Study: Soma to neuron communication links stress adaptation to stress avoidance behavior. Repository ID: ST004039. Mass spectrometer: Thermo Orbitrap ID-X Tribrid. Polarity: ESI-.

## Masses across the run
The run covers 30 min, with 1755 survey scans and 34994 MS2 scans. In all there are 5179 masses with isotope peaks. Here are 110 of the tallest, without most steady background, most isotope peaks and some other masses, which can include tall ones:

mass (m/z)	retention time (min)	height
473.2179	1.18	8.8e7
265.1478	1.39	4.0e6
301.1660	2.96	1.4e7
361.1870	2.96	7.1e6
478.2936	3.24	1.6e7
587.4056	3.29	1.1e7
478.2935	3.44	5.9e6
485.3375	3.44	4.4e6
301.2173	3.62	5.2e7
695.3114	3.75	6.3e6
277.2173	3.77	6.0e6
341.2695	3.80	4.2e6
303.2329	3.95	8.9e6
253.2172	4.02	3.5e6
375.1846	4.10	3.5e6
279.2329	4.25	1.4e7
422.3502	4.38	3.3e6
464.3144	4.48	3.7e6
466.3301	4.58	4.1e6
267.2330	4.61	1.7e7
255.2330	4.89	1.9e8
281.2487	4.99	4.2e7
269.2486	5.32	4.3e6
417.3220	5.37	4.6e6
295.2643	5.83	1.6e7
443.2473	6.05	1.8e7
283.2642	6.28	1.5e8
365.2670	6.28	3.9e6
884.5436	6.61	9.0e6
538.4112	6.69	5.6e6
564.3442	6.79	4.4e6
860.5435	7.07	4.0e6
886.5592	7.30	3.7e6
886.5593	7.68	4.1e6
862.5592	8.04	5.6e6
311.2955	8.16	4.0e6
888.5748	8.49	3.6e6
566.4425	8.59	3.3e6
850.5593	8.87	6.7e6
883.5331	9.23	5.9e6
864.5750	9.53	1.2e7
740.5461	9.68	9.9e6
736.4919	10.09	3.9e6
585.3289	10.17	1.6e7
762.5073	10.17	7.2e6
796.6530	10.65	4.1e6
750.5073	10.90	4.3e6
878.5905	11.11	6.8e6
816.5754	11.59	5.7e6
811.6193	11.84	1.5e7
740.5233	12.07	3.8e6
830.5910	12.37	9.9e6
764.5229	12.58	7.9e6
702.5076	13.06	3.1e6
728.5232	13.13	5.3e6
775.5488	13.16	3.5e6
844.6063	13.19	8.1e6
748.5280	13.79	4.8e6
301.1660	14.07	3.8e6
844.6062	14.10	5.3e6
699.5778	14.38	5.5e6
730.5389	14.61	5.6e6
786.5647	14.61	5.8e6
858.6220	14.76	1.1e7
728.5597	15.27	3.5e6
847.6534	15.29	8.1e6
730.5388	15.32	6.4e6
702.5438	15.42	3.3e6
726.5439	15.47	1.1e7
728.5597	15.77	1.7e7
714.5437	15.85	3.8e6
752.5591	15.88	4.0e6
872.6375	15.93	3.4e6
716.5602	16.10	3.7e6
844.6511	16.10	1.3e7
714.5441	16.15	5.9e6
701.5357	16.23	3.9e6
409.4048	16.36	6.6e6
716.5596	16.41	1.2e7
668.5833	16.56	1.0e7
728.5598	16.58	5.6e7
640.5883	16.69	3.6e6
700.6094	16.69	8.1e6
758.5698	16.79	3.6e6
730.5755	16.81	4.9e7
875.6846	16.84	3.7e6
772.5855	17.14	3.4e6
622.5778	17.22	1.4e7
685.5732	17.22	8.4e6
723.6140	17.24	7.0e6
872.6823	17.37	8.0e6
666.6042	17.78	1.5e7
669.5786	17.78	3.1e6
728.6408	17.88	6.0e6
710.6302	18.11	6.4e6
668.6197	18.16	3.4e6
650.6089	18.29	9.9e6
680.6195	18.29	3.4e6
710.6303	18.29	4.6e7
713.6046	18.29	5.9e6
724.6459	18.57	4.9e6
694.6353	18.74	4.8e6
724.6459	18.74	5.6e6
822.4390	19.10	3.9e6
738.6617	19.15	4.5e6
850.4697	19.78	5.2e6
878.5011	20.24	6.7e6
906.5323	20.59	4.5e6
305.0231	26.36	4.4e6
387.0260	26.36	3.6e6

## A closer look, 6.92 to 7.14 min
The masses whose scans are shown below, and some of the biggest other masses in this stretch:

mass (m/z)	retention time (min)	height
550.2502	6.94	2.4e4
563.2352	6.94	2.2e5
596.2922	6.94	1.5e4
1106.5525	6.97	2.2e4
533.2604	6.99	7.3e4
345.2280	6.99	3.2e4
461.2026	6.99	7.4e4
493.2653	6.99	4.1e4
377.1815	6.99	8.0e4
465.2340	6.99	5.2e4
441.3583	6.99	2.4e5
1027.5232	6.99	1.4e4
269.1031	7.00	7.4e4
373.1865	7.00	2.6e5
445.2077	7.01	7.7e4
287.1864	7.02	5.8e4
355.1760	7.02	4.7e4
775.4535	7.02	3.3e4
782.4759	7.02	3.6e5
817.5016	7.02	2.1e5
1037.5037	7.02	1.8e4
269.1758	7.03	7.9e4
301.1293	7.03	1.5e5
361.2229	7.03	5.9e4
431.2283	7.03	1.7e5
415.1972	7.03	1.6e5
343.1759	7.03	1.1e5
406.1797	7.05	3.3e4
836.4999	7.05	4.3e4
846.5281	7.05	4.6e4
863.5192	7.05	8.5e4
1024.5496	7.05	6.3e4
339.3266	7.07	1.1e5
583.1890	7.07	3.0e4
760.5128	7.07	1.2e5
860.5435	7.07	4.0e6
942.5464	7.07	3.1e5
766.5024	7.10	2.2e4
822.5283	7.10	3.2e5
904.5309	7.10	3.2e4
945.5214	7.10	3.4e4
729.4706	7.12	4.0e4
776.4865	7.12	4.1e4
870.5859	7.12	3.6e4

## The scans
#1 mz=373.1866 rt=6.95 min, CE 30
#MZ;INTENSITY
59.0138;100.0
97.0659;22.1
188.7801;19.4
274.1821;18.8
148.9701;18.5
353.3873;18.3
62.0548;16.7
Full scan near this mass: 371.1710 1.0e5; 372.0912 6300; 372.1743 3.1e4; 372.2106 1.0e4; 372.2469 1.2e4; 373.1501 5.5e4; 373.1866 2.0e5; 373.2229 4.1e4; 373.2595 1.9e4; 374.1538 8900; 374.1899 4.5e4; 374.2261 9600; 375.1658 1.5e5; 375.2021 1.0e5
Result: Ion formula probably C18H29O8-. Estimated probability 0.65.
Peak assignments: m/z 59.0138 C2H3O2-; m/z 97.0659 C6H9O-

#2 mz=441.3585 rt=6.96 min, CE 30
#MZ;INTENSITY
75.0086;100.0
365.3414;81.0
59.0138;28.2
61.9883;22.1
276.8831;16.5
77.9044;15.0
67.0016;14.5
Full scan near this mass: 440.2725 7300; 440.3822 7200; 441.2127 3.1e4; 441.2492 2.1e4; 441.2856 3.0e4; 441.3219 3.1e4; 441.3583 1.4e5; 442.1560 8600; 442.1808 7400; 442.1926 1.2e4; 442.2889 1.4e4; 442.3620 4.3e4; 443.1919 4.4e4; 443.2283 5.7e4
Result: Ion formula probably C26H49O5-. A better scan would help confirm this.

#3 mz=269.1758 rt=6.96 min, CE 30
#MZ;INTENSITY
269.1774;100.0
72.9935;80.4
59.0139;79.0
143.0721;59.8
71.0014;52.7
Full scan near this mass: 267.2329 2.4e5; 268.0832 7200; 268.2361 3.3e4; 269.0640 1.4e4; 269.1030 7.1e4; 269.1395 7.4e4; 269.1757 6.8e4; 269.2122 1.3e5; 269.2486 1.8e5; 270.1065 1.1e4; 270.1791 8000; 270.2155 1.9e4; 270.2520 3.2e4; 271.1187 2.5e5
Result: Composition C15H25O4-; not identified further. Estimated probability 0.92.
Peak assignments: m/z 59.0139 C2H3O2-; m/z 72.9935 C2HO3-; m/z 143.0721 C7H11O3-; m/z 269.1774 C15H25O4- precursor

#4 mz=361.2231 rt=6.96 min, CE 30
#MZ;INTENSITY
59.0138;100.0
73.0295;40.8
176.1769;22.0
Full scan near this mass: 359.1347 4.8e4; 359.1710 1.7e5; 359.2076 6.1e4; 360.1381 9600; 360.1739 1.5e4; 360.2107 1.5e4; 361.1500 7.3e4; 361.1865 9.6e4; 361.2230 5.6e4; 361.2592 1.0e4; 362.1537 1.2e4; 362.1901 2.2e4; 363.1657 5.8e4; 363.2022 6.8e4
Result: Ion formula probably C18H33O7-. Estimated probability 0.85. The spectrum may be mixed.
Peak assignments: m/z 59.0138 C2H3O2-; m/z 73.0295 C3H5O2-

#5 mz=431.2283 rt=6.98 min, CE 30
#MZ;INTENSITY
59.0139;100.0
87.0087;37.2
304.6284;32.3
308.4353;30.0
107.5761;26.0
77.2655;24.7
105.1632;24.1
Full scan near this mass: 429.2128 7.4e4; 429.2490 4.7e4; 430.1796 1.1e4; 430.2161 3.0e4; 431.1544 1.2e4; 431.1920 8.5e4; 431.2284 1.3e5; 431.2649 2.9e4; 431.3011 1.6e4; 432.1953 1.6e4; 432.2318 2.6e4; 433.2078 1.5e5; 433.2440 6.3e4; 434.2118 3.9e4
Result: Ion formula probably C21H35O9-. Estimated probability 0.57. The spectrum may be mixed.
Peak assignments: m/z 59.0139 C2H3O2-; m/z 87.0087 C3H3O3-

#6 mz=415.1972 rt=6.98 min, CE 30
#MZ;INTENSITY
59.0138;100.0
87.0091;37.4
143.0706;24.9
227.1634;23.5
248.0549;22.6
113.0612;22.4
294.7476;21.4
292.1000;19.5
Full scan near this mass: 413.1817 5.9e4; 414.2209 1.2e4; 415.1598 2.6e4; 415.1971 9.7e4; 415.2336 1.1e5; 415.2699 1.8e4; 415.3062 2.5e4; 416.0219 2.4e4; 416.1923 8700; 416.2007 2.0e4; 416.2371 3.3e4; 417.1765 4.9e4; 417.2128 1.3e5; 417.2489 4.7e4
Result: Composition C20H31O9-; not identified further. A better scan would help confirm this. Estimated probability 0.94. The spectrum may be mixed.
Peak assignments: m/z 59.0138 C2H3O2-; m/z 87.0091 C3H3O3-; m/z 113.0612 C6H9O2-; m/z 143.0706 C7H11O3-

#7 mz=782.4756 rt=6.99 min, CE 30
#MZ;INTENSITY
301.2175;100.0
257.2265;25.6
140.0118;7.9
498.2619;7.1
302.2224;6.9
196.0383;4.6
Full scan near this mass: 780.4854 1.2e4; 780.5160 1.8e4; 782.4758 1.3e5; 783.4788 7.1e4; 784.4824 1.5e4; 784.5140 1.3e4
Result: PE 20:5_20:5, C45H70NO8P, [M-H]-; phosphatidylethanolamine by its class-specific fragments.
Peak assignments: m/z 140.0118 C2H7NO4P-; m/z 196.0383 C5H11NO5P-; m/z 301.2175 C20H29O2-; m/z 498.2619 C25H41NO7P-

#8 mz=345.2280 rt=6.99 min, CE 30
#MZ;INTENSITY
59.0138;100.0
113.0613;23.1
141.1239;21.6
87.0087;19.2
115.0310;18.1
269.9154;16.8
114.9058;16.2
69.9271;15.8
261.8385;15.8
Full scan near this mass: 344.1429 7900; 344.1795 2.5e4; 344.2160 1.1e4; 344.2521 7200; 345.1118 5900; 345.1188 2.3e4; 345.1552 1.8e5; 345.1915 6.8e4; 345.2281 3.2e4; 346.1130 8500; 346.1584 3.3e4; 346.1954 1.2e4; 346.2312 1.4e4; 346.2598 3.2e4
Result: Composition C18H33O6-; not identified further. A better scan would help confirm this. Estimated probability 0.93. The spectrum may be mixed.
Peak assignments: m/z 59.0138 C2H3O2-; m/z 87.0087 C3H3O3-; m/z 113.0613 C6H9O2-

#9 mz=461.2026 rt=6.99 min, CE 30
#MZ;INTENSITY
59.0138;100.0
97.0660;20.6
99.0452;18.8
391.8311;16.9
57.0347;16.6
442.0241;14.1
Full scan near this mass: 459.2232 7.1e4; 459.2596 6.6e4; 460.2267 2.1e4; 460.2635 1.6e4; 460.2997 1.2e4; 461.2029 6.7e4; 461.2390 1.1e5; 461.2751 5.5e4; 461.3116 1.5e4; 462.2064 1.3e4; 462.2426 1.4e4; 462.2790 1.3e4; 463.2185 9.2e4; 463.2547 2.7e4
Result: Ion formula probably C21H33O11-. Estimated probability 0.60. The spectrum may be mixed.
Peak assignments: m/z 57.0347 C3H5O-; m/z 59.0138 C2H3O2-; m/z 97.0660 C6H9O-; m/z 99.0452 C5H7O2-

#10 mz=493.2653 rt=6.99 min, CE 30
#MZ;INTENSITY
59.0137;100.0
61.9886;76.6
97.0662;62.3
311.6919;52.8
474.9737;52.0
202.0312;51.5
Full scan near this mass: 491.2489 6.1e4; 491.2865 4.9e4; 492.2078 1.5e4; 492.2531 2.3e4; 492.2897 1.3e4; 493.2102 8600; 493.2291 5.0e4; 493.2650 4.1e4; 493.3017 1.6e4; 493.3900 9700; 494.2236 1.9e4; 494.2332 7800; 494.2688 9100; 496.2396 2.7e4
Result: Ion formula probably C23H41O11-. Another ion of the same compound would help confirm this. The spectrum may be mixed.

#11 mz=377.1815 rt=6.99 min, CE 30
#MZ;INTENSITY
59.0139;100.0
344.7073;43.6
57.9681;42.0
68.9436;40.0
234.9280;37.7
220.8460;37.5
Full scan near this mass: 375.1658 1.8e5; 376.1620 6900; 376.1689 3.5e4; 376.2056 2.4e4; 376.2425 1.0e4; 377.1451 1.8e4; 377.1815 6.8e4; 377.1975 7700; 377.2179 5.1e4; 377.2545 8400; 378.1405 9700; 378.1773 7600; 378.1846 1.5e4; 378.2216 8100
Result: Composition C17H29O9-; not identified further. A better scan would help confirm this. Some main peaks are unassigned, so the spectrum may be mixed. The spectrum may be mixed.

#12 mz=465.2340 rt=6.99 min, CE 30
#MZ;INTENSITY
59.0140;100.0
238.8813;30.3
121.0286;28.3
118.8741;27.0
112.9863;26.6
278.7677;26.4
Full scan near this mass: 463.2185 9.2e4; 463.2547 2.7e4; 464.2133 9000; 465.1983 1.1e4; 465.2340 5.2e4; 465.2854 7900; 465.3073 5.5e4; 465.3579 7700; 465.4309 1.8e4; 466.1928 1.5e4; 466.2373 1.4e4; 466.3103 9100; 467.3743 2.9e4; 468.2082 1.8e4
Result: Ion formula probably C21H37O11-. Another ion of the same compound would help confirm this. Estimated probability 0.77. The spectrum may be mixed.
Peak assignments: m/z 59.0140 C2H3O2-; m/z 121.0286 C7H5O2-

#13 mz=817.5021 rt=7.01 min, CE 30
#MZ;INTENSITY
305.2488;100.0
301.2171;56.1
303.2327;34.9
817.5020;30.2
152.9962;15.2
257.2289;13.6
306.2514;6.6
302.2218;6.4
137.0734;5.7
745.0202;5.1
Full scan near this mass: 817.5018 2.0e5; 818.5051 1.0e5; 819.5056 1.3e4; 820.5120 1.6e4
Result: PG 40:8, C46H75O10P, [M-H]-; phosphatidylglycerol (or its isomer BMP) by its class-specific fragments.
Peak assignments: m/z 152.9962 C3H6O5P-; m/z 301.2171 C20H29O2-; m/z 303.2327 C20H31O2-; m/z 305.2488 C20H33O2-; m/z 817.5020 C46H74O10P- precursor

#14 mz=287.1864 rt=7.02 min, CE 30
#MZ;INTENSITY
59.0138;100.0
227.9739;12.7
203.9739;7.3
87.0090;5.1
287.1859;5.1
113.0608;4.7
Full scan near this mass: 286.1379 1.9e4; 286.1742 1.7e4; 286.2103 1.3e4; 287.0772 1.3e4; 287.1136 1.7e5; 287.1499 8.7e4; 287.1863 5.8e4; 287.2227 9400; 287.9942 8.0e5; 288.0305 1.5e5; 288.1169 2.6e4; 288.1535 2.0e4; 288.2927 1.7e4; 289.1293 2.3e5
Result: Ion formula probably C15H27O5-. Another ion of the same compound would help confirm this. Estimated probability 0.80. The spectrum may be mixed.
Peak assignments: m/z 59.0138 C2H3O2-; m/z 87.0090 C3H3O3-; m/z 113.0608 C6H9O2-; m/z 287.1859 C15H27O5- precursor

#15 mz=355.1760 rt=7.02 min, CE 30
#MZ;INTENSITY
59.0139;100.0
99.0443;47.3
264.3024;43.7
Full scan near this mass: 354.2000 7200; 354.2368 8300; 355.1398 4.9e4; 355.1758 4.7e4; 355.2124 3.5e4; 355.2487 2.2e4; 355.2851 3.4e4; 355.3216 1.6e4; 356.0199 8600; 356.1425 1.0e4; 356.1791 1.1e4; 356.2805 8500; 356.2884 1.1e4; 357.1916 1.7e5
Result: Ion formula probably C18H27O7-. Estimated probability 0.52. The spectrum may be mixed.
Peak assignments: m/z 59.0139 C2H3O2-; m/z 99.0443 C5H7O2-

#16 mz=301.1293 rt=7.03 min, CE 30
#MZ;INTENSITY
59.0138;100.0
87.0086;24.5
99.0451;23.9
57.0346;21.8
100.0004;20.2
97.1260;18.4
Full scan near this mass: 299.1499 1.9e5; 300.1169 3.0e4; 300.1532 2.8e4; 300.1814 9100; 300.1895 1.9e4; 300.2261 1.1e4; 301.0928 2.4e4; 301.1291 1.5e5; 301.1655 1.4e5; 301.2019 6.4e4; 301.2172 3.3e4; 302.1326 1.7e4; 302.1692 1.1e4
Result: Ion formula probably C14H21O7-. Estimated probability 0.62. The spectrum may be mixed.
Peak assignments: m/z 57.0346 C3H5O-; m/z 59.0138 C2H3O2-; m/z 87.0086 C3H3O3-; m/z 99.0451 C5H7O2-

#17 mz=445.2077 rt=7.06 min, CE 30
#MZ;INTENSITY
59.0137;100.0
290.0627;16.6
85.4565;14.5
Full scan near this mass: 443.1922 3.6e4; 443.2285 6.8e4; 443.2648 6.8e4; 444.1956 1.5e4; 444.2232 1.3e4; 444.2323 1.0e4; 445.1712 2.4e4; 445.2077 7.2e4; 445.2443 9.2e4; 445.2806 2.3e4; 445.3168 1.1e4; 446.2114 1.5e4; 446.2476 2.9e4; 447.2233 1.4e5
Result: Ion formula probably C21H33O10-. A better scan would help confirm this. Estimated probability 0.89. The spectrum may be mixed.
Peak assignments: m/z 59.0137 C2H3O2-

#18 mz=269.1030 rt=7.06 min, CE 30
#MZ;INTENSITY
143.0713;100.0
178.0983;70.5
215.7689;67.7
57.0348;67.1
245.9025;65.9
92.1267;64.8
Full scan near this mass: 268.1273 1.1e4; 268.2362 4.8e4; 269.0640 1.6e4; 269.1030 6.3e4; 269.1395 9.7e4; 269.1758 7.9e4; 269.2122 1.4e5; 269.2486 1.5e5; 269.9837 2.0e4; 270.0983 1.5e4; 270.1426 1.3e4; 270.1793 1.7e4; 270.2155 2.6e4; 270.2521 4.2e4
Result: Ion formula probably C13H17O6-. A better scan would help confirm this. The spectrum may be mixed.

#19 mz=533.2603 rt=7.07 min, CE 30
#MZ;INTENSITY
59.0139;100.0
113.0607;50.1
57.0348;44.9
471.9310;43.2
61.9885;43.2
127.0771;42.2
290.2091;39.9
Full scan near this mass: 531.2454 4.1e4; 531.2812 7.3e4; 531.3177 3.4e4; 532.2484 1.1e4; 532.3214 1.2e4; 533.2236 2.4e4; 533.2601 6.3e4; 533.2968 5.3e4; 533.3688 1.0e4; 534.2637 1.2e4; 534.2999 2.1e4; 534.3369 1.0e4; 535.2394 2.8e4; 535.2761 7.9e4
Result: Ion formula probably C25H41O12-. Another ion of the same compound would help confirm this. Estimated probability 0.55. The spectrum may be mixed.
Peak assignments: m/z 57.0348 C3H5O-; m/z 59.0139 C2H3O2-; m/z 113.0607 C6H9O2-; m/z 127.0771 C7H11O2-

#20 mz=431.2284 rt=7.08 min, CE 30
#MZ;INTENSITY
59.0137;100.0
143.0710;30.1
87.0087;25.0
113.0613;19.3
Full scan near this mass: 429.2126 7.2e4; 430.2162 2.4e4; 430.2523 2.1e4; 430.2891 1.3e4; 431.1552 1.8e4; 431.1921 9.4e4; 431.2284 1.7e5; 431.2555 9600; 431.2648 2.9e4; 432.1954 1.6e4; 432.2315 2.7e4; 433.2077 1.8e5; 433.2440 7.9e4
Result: Composition C21H35O9-; not identified further. Estimated probability 0.95.
Peak assignments: m/z 59.0137 C2H3O2-; m/z 87.0087 C3H3O3-; m/z 113.0613 C6H9O2-; m/z 143.0710 C7H11O3-

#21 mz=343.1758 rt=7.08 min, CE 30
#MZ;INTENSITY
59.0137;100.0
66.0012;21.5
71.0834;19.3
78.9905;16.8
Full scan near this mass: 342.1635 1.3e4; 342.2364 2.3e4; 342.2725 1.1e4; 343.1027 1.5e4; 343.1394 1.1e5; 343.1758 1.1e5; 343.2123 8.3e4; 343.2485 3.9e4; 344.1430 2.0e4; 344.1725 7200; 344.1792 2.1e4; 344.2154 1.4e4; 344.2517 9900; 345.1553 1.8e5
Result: Composition C17H27O7-; not identified further. Estimated probability 0.93.
Peak assignments: m/z 59.0137 C2H3O2-

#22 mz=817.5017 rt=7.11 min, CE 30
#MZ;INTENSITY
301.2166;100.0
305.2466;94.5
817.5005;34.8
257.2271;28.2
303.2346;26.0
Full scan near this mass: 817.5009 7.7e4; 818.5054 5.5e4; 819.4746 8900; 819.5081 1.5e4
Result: C46H74O10P-; most likely C46H75O10P as [M-H]-. No structure assigned. Estimated probability 0.99.
Peak assignments: m/z 257.2271 C19H29-; m/z 301.2166 C20H29O2-; m/z 817.5005 C46H74O10P- precursor

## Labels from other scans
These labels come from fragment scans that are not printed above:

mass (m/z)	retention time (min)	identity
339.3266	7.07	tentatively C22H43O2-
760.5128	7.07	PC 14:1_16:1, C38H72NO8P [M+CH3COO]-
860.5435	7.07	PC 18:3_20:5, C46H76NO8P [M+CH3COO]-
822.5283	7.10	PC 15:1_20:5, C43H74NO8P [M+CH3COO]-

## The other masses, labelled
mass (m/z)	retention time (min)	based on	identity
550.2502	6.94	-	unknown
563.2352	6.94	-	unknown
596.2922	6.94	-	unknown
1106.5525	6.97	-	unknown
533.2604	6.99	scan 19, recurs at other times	tentatively C25H41O12- (the spectrum may be mixed) (perhaps background, or a peak's tail)
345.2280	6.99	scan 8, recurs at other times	probably C18H33O6- (the spectrum may be mixed) (perhaps background, or a peak's tail)
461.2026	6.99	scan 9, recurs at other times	tentatively C21H33O11- (the spectrum may be mixed) (perhaps background, or a peak's tail)
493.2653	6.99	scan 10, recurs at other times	tentatively C23H41O11- (the spectrum may be mixed) (perhaps background, or a peak's tail)
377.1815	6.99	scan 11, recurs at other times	probably C17H29O9- (the spectrum may be mixed) (perhaps background, or a peak's tail)
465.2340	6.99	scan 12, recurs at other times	tentatively C21H37O11- (the spectrum may be mixed) (perhaps background, or a peak's tail)
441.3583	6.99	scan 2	tentatively C26H49O5-
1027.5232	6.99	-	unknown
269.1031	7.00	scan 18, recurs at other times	tentatively C13H17O6- (the spectrum may be mixed) (perhaps background, or a peak's tail)
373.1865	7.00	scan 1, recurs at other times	tentatively C18H29O8- (perhaps background, or a peak's tail)
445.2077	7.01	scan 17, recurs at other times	tentatively C21H33O10- (the spectrum may be mixed) (perhaps background, or a peak's tail)
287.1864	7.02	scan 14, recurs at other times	tentatively C15H27O5- (the spectrum may be mixed) (perhaps background, or a peak's tail)
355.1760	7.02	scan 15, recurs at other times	tentatively C18H27O7- (the spectrum may be mixed) (perhaps background, or a peak's tail)
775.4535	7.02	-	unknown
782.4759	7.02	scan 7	PE 20:5_20:5, C45H70NO8P [M-H]-
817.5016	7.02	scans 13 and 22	PG 40:8 or its isomer BMP, C46H75O10P [M-H]-
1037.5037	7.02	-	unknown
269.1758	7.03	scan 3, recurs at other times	C15H25O4- (perhaps background, or a peak's tail)
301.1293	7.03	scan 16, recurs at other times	tentatively C14H21O7- (the spectrum may be mixed) (perhaps background, or a peak's tail)
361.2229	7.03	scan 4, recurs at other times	tentatively C18H33O7- (the spectrum may be mixed) (perhaps background, or a peak's tail)
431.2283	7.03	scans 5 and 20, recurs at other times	tentatively C21H35O9- (the spectrum may be mixed) (perhaps background, or a peak's tail)
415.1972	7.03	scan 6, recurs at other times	probably C20H31O9- (the spectrum may be mixed) (perhaps background, or a peak's tail)
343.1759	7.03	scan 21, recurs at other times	C17H27O7- (perhaps background, or a peak's tail)
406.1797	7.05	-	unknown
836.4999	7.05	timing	probably [M+Cl]- of the molecule that gives 860.5435 (PC 18:3_20:5)
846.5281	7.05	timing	probably [M+HCOO]- of the molecule that gives 860.5435 (PC 18:3_20:5)
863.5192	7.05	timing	probably [M+NO3]- of the molecule that gives 860.5435 (PC 18:3_20:5)
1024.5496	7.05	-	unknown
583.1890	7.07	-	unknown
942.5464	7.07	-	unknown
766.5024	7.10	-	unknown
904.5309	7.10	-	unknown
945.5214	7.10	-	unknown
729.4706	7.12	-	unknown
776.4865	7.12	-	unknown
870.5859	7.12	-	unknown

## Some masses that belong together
- At 7.07 min, 4 masses probably come from one molecule, PC 18:3_20:5 (C46H76NO8P): 860.5435 [M+CH3COO]-, 846.5281 [M+HCOO]-, 836.4999 [M+Cl]- and 863.5192 [M+NO3]-.